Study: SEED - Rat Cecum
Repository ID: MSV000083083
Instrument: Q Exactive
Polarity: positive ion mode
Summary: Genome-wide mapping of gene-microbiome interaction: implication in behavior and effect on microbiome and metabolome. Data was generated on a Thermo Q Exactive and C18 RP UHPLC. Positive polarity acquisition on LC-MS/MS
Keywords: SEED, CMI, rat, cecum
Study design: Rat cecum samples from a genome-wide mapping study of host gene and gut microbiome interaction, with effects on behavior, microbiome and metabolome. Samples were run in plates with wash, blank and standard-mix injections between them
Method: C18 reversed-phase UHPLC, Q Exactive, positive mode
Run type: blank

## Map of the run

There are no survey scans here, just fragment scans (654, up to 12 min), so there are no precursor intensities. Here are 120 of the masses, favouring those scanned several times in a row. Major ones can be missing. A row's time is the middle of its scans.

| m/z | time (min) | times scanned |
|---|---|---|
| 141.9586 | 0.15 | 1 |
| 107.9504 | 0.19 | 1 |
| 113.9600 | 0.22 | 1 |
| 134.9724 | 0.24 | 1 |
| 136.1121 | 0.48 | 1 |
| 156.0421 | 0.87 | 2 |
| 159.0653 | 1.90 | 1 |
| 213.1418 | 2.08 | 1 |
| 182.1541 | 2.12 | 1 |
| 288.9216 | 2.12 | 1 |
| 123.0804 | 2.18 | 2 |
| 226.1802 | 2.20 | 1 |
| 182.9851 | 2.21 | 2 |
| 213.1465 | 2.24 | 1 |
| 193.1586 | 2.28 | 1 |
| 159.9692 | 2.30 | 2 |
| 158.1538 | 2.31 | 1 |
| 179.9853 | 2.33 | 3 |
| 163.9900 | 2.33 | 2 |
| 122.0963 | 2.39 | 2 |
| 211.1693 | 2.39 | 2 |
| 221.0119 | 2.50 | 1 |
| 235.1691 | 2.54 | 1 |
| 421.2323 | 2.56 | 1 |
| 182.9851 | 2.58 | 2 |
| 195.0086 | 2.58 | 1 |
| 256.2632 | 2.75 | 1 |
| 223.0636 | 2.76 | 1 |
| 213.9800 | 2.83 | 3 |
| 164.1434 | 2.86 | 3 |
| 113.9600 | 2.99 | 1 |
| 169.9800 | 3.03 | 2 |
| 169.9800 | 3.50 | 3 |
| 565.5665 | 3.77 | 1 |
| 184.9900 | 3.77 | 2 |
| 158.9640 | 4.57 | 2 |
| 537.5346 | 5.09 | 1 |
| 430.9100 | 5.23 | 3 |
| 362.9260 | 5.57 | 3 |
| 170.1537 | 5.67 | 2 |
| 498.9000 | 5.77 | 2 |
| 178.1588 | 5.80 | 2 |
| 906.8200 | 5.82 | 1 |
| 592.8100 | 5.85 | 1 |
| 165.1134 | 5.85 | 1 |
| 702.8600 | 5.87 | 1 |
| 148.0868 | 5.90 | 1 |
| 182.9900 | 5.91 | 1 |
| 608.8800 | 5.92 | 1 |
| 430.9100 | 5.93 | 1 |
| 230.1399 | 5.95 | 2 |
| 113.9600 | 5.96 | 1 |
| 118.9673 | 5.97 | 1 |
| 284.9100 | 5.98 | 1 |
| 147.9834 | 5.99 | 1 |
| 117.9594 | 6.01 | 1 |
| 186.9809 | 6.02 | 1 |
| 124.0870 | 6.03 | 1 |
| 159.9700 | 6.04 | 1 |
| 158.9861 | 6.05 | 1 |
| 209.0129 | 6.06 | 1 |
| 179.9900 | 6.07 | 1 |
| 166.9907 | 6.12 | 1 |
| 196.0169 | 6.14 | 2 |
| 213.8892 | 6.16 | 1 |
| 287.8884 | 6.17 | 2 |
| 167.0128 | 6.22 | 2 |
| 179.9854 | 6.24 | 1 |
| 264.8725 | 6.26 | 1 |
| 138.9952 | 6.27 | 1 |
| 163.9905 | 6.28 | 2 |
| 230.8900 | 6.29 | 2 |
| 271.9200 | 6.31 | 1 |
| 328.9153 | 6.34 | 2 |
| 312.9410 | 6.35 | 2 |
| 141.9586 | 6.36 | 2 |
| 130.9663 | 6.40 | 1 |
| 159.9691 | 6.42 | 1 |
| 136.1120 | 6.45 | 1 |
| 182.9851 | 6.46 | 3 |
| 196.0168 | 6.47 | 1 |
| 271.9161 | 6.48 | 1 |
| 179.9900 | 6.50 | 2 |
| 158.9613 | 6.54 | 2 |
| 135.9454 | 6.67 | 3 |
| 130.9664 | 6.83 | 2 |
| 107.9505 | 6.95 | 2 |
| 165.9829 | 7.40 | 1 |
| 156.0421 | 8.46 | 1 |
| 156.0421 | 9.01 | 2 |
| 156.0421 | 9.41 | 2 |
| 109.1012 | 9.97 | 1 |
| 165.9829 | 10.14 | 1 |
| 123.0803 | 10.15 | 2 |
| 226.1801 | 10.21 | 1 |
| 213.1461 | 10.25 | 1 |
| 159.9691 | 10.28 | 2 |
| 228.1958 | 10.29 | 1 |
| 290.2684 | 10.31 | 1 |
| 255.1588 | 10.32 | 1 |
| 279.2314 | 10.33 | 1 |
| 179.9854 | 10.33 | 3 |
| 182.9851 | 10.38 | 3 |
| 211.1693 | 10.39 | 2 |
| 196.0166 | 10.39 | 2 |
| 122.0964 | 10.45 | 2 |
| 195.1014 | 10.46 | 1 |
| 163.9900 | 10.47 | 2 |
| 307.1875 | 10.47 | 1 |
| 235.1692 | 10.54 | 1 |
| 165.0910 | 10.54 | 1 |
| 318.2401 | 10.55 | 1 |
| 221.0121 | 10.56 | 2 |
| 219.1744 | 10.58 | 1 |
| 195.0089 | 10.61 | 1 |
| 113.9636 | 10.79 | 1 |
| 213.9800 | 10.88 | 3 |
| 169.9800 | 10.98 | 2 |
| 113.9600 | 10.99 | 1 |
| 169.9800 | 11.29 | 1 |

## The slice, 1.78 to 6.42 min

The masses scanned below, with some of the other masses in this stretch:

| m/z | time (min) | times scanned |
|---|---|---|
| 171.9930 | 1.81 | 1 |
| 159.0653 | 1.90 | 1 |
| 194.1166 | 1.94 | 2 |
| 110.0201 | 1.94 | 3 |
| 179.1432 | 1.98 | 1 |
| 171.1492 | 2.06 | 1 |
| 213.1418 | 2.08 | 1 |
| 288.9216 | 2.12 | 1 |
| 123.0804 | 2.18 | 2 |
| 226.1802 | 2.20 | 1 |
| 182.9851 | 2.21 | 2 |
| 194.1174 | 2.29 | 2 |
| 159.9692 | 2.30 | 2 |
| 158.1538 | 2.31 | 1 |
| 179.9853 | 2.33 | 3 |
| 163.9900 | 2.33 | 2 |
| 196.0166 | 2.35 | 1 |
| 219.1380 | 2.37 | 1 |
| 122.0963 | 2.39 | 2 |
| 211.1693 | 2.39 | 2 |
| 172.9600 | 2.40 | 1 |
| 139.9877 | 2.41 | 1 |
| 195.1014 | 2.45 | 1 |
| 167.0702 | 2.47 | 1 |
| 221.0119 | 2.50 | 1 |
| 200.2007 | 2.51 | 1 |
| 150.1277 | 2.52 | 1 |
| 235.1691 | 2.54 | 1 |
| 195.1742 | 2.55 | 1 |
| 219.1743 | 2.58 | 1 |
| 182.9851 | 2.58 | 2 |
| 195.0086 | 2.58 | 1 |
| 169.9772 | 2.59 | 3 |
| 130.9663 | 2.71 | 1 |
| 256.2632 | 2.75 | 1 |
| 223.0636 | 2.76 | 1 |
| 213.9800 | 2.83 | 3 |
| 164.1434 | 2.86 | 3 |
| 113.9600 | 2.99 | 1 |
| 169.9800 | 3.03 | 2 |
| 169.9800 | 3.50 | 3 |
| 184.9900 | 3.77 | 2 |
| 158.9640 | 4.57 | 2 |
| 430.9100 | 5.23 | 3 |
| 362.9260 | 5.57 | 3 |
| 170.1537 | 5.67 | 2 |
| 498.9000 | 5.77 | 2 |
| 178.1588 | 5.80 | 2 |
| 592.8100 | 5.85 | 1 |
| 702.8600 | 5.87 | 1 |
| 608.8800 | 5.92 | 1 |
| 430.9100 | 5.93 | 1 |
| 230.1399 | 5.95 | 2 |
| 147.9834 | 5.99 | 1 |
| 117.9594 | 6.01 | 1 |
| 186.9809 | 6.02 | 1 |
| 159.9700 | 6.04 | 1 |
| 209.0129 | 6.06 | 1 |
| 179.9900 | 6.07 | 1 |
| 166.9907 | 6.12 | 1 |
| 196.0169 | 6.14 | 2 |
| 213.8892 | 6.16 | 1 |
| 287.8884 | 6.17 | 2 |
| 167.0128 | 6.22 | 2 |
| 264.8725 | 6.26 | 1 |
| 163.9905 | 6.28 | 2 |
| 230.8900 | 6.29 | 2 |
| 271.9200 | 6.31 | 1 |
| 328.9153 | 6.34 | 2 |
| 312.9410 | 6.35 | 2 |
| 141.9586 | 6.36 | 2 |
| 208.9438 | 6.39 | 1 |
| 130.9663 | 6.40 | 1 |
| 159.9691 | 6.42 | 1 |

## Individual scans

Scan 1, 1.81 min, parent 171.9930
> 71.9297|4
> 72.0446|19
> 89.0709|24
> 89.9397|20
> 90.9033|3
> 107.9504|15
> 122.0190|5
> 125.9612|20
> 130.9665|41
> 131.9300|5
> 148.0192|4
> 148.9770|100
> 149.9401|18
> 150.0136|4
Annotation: Reads as inorganic or metal-containing ion.

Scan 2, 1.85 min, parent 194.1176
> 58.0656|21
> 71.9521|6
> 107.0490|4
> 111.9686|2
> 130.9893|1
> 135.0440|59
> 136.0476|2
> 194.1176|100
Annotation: Tentatively (4-carboxyphenyl)methyl-trimethylazanium, C[N+](C)(C)Cc1ccc(C(=O)O)cc1 or a related isomer (C11H16NO2, [M]+).
Ranked candidates for C11H16NO2 [M]+: (4-carboxyphenyl)methyl-trimethylazanium, C[N+](C)(C)Cc1ccc(C(=O)O)cc1, p=35% | (3-carboxyphenyl)methyl-trimethylazanium, C[N+](C)(C)Cc1cccc(C(=O)O)c1, p=6% | something else, p=59%
Assigned peaks: 58.0656 C3H8N+ | 107.0490 C7H7O+ (C4H9NO lost) | 135.0440 C8H7O2+ (C3H9N lost) | 194.1176 precursor

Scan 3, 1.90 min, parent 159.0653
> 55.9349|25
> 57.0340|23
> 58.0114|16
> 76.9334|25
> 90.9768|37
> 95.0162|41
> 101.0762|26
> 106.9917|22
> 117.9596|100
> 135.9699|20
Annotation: Reads as inorganic or metal-containing ion.

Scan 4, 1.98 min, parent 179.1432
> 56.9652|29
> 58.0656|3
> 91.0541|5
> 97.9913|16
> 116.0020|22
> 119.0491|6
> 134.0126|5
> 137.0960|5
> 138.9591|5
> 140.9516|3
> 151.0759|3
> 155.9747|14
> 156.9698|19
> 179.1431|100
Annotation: Best ion formula, uncertain: C12H19O+. The call may need more than this one scan.

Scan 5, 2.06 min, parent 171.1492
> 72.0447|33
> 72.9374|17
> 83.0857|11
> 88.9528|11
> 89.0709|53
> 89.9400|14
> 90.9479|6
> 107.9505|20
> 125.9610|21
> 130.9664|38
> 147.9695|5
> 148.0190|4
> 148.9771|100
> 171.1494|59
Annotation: Best ion formula, uncertain: C9H19N2O+. Much of the strong signal is not assigned to this ion.

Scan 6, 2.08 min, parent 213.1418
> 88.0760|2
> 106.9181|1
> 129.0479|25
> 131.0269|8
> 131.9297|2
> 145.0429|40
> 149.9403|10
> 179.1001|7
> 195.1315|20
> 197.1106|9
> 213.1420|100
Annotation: Reads as inorganic or metal-containing ion. This scan alone may not settle the call.

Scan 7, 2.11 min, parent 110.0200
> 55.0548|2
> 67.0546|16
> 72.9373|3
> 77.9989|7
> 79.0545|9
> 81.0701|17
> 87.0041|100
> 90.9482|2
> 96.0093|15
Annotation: No confident match or formula.

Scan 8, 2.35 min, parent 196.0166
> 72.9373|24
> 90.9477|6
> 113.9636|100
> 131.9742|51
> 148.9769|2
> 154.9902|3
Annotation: Reads as inorganic or metal-containing ion.

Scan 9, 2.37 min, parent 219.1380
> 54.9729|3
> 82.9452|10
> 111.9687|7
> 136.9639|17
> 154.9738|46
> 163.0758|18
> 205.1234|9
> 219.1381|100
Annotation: Ion formula C14H19O2+; adduct and structure open. This scan alone may not settle the call.

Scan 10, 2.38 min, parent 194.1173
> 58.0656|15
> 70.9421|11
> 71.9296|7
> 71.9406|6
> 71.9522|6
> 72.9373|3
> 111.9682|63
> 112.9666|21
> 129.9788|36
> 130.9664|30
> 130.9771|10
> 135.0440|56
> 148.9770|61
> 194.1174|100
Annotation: C11H16NO2+; most likely C11H16NO2 as [M]+. No structure assigned. Much of the strong signal is not assigned to this ion.

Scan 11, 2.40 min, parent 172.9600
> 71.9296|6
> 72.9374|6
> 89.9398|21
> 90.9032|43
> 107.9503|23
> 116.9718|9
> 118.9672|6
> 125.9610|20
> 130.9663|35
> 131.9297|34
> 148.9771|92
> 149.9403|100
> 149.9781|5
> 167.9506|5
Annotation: Reads as inorganic or metal-containing ion.

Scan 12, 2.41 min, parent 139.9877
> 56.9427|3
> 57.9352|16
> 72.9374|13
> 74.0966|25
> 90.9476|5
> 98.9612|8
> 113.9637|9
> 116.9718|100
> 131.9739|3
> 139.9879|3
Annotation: Reads as inorganic or metal-containing ion.

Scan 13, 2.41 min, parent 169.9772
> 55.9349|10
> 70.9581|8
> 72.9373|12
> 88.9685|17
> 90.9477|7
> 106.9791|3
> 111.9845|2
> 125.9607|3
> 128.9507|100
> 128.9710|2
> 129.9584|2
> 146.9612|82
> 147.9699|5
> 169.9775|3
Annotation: Reads as inorganic or metal-containing ion.

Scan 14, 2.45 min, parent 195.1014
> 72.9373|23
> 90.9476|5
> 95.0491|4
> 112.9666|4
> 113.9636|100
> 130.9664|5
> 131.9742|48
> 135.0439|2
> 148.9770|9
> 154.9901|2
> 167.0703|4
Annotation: Best ion formula, uncertain: C11H15O3+. Much of the strong signal is not assigned to this ion.

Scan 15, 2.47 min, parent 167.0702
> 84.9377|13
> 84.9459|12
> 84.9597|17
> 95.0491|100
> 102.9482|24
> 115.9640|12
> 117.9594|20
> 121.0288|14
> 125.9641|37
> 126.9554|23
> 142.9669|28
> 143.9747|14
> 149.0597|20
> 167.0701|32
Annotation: Tentatively 4-ethoxybenzoic acid, CCOc1ccc(C(=O)O)cc1 or a related isomer (C9H10O3, [M+H]+). Much of the strong signal is not assigned to this ion.

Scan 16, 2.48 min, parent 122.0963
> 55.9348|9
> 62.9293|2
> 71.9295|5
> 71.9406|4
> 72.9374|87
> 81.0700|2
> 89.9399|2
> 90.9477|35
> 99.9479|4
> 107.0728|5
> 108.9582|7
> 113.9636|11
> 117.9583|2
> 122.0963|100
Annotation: Best ion formula, uncertain: C8H12N+. Much of the strong signal is not assigned to this ion.

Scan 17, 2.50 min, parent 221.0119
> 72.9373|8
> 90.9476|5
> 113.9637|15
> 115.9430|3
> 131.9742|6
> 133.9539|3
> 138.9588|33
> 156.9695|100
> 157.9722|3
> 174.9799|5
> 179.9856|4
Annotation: Reads as inorganic or metal-containing ion.

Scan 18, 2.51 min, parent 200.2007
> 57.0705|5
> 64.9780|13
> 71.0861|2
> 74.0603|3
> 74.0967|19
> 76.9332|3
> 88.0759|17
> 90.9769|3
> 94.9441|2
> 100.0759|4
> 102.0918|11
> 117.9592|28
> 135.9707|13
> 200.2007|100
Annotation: C12H26NO+; most likely C12H25NO as [M+H]+. No structure assigned.

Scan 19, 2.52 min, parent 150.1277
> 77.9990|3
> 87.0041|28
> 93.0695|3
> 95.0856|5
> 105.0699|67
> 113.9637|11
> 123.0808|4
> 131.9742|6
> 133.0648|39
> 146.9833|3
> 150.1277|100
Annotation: Best ion formula, uncertain: C10H16N+.

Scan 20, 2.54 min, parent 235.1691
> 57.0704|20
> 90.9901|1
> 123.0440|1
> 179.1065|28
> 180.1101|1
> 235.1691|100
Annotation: Tentatively 3,5-Ditert-butyl-4-hydroxybenzaldehyde, CC(C)(C)c1cc(C=O)cc(C(C)(C)C)c1O or a related isomer (C15H22O2, [M+H]+).
Ranked candidates for C15H22O2 [M+H]+: 3,5-Ditert-butyl-4-hydroxybenzaldehyde, CC(C)(C)c1cc(C=O)cc(C(C)(C)C)c1O, p=44% | 3,5-Di-tert-butylsalicylaldehyde, CC(C)(C)c1cc(C=O)c(O)c(C(C)(C)C)c1, p=6% | something else, p=50%
Assigned peaks: 57.0704 C4H9+ | 123.0440 C7H7O2+ | 179.1065 C11H15O2+ (C4H8 lost) | 235.1691 precursor

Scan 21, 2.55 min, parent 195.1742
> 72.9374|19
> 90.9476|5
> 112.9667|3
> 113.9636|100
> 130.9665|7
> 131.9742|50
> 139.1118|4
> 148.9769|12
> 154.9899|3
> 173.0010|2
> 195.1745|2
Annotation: Ion formula C13H23O+; adduct and structure open. This scan alone may not settle the call. Much of the strong signal is not assigned to this ion.

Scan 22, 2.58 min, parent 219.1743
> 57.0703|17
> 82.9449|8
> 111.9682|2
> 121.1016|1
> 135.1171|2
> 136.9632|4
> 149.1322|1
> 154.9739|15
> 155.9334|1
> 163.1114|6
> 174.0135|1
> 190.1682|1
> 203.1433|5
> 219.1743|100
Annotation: C15H23O+; most likely C15H22O as [M+H]+. No structure assigned.
Ranked candidates for C15H22O [M+H]+: 3,5-Di-tert-butylbenzaldehyde, CC(C)(C)c1cc(C=O)cc(C(C)(C)C)c1, p=22% | C=C1C=C(C(C)(C)C)C(=O)C(C(C)(C)C)=C1, p=10% | something else, p=68%
Assigned peaks: 57.0703 C4H9+ | 121.1016 C9H13+ (C6H10O lost) | 135.1171 C10H15+ (C5H8O lost) | 149.1322 C11H17+ (C4H6O lost) | 163.1114 C11H15O+ (C4H8 lost) | 203.1433 C14H19O+ (CH4 lost) | 219.1743 precursor

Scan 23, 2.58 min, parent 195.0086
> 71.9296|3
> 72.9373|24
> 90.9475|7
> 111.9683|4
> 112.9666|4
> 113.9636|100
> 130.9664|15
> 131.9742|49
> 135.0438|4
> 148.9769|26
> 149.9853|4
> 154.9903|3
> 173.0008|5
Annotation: Reads as inorganic or metal-containing ion.

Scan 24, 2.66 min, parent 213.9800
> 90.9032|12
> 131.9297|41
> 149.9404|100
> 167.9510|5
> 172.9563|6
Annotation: Reads as inorganic or metal-containing ion.

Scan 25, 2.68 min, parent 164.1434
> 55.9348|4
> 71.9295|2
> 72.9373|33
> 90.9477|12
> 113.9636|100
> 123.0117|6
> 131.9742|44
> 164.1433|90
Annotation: Reads as inorganic or metal-containing ion.

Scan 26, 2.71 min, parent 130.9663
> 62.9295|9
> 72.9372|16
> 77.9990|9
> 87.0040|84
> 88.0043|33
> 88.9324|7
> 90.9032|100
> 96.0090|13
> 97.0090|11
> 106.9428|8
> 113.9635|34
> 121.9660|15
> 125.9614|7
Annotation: Reads as inorganic or metal-containing ion.

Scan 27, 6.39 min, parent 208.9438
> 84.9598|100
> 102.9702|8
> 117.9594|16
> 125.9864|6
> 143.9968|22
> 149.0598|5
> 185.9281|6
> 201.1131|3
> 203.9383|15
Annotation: Reads as inorganic or metal-containing ion.

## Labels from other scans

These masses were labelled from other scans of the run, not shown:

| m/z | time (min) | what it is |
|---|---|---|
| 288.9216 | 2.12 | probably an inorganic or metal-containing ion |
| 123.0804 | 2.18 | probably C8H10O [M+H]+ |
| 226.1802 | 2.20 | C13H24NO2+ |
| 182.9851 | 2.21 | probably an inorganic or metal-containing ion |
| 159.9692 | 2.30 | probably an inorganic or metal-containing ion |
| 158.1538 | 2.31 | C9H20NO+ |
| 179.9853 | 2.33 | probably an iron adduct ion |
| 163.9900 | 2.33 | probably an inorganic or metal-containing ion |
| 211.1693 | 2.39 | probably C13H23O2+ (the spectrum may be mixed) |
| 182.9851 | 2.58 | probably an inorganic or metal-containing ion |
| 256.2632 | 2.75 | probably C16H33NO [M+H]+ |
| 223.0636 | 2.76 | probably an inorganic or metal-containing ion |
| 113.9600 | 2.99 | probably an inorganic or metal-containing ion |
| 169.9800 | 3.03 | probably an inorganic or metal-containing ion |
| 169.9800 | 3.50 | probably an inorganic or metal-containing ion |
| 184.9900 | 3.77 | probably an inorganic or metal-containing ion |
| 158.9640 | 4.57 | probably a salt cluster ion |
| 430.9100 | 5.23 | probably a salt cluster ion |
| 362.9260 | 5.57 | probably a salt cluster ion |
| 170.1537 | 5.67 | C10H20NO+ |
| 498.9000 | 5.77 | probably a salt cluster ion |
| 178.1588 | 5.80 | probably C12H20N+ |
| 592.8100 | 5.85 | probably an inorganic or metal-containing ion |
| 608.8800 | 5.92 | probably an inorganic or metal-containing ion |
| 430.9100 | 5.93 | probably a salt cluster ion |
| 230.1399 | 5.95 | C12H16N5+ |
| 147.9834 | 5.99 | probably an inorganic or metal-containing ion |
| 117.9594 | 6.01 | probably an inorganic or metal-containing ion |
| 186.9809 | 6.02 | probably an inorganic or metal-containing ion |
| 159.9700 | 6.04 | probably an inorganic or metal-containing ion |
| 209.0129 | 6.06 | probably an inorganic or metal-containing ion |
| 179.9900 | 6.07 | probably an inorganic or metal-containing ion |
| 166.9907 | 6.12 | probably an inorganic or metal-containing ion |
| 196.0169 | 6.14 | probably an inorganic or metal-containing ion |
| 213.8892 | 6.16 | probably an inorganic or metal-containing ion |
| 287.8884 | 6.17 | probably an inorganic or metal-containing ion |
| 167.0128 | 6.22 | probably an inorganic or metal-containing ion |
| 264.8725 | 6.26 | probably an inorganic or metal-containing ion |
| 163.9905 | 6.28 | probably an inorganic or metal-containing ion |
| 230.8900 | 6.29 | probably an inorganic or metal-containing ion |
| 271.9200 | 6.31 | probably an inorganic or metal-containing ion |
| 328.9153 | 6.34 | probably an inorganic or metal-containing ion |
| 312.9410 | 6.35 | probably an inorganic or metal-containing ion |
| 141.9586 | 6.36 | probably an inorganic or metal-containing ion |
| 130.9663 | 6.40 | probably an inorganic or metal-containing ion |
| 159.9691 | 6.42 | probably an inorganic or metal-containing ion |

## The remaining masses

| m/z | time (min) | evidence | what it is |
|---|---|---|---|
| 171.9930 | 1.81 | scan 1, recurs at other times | probably an inorganic or metal-containing ion (perhaps background, or a peak's tail) |
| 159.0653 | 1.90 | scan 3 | probably an inorganic or metal-containing ion |
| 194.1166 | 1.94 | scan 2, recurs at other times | tentatively (4-carboxyphenyl)methyl-trimethylazanium or an isomer, C11H16NO2 [M]+, usually a lab contaminant (perhaps background, or a peak's tail) |
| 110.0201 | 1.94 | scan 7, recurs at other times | unassigned (perhaps background, or a peak's tail) |
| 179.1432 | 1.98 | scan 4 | tentatively C12H19O+ |
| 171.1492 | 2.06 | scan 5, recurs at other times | tentatively C9H19N2O+ (the spectrum may be mixed) (perhaps background, or a peak's tail) |
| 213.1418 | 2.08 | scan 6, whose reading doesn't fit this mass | unassigned |
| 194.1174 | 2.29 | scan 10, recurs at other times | probably C11H16NO2 [M]+ (the spectrum may be mixed) (perhaps background, or a peak's tail) |
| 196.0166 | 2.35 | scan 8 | probably an inorganic or metal-containing ion |
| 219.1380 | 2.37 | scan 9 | probably C14H19O2+ |
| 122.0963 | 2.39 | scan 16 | tentatively C8H12N+ (the spectrum may be mixed) |
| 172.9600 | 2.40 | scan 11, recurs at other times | probably an inorganic or metal-containing ion (perhaps background, or a peak's tail) |
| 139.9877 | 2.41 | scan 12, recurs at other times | probably an inorganic or metal-containing ion (perhaps background, or a peak's tail) |
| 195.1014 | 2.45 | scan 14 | tentatively C11H15O3+ (the spectrum may be mixed) |
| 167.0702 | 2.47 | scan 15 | tentatively 4-ethoxybenzoic acid or an isomer, C9H10O3 [M+H]+ (the spectrum may be mixed) |
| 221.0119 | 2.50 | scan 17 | probably an inorganic or metal-containing ion |
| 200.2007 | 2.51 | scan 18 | probably C12H25NO [M+H]+ |
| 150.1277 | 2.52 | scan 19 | tentatively C10H16N+ |
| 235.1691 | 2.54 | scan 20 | tentatively 3,5-Ditert-butyl-4-hydroxybenzaldehyde or an isomer, C15H22O2 [M+H]+, usually a lab contaminant |
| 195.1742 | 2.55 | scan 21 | probably C13H23O+ (the spectrum may be mixed) |
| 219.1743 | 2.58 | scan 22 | probably C15H22O [M+H]+ |
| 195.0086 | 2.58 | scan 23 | probably an inorganic or metal-containing ion |
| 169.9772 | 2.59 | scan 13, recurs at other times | probably an inorganic or metal-containing ion (perhaps background, or a peak's tail) |
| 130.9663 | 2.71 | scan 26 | probably an inorganic or metal-containing ion |
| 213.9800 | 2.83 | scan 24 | probably an inorganic or metal-containing ion |
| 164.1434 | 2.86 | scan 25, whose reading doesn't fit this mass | unassigned |
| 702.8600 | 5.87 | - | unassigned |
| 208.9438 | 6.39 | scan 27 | probably an inorganic or metal-containing ion |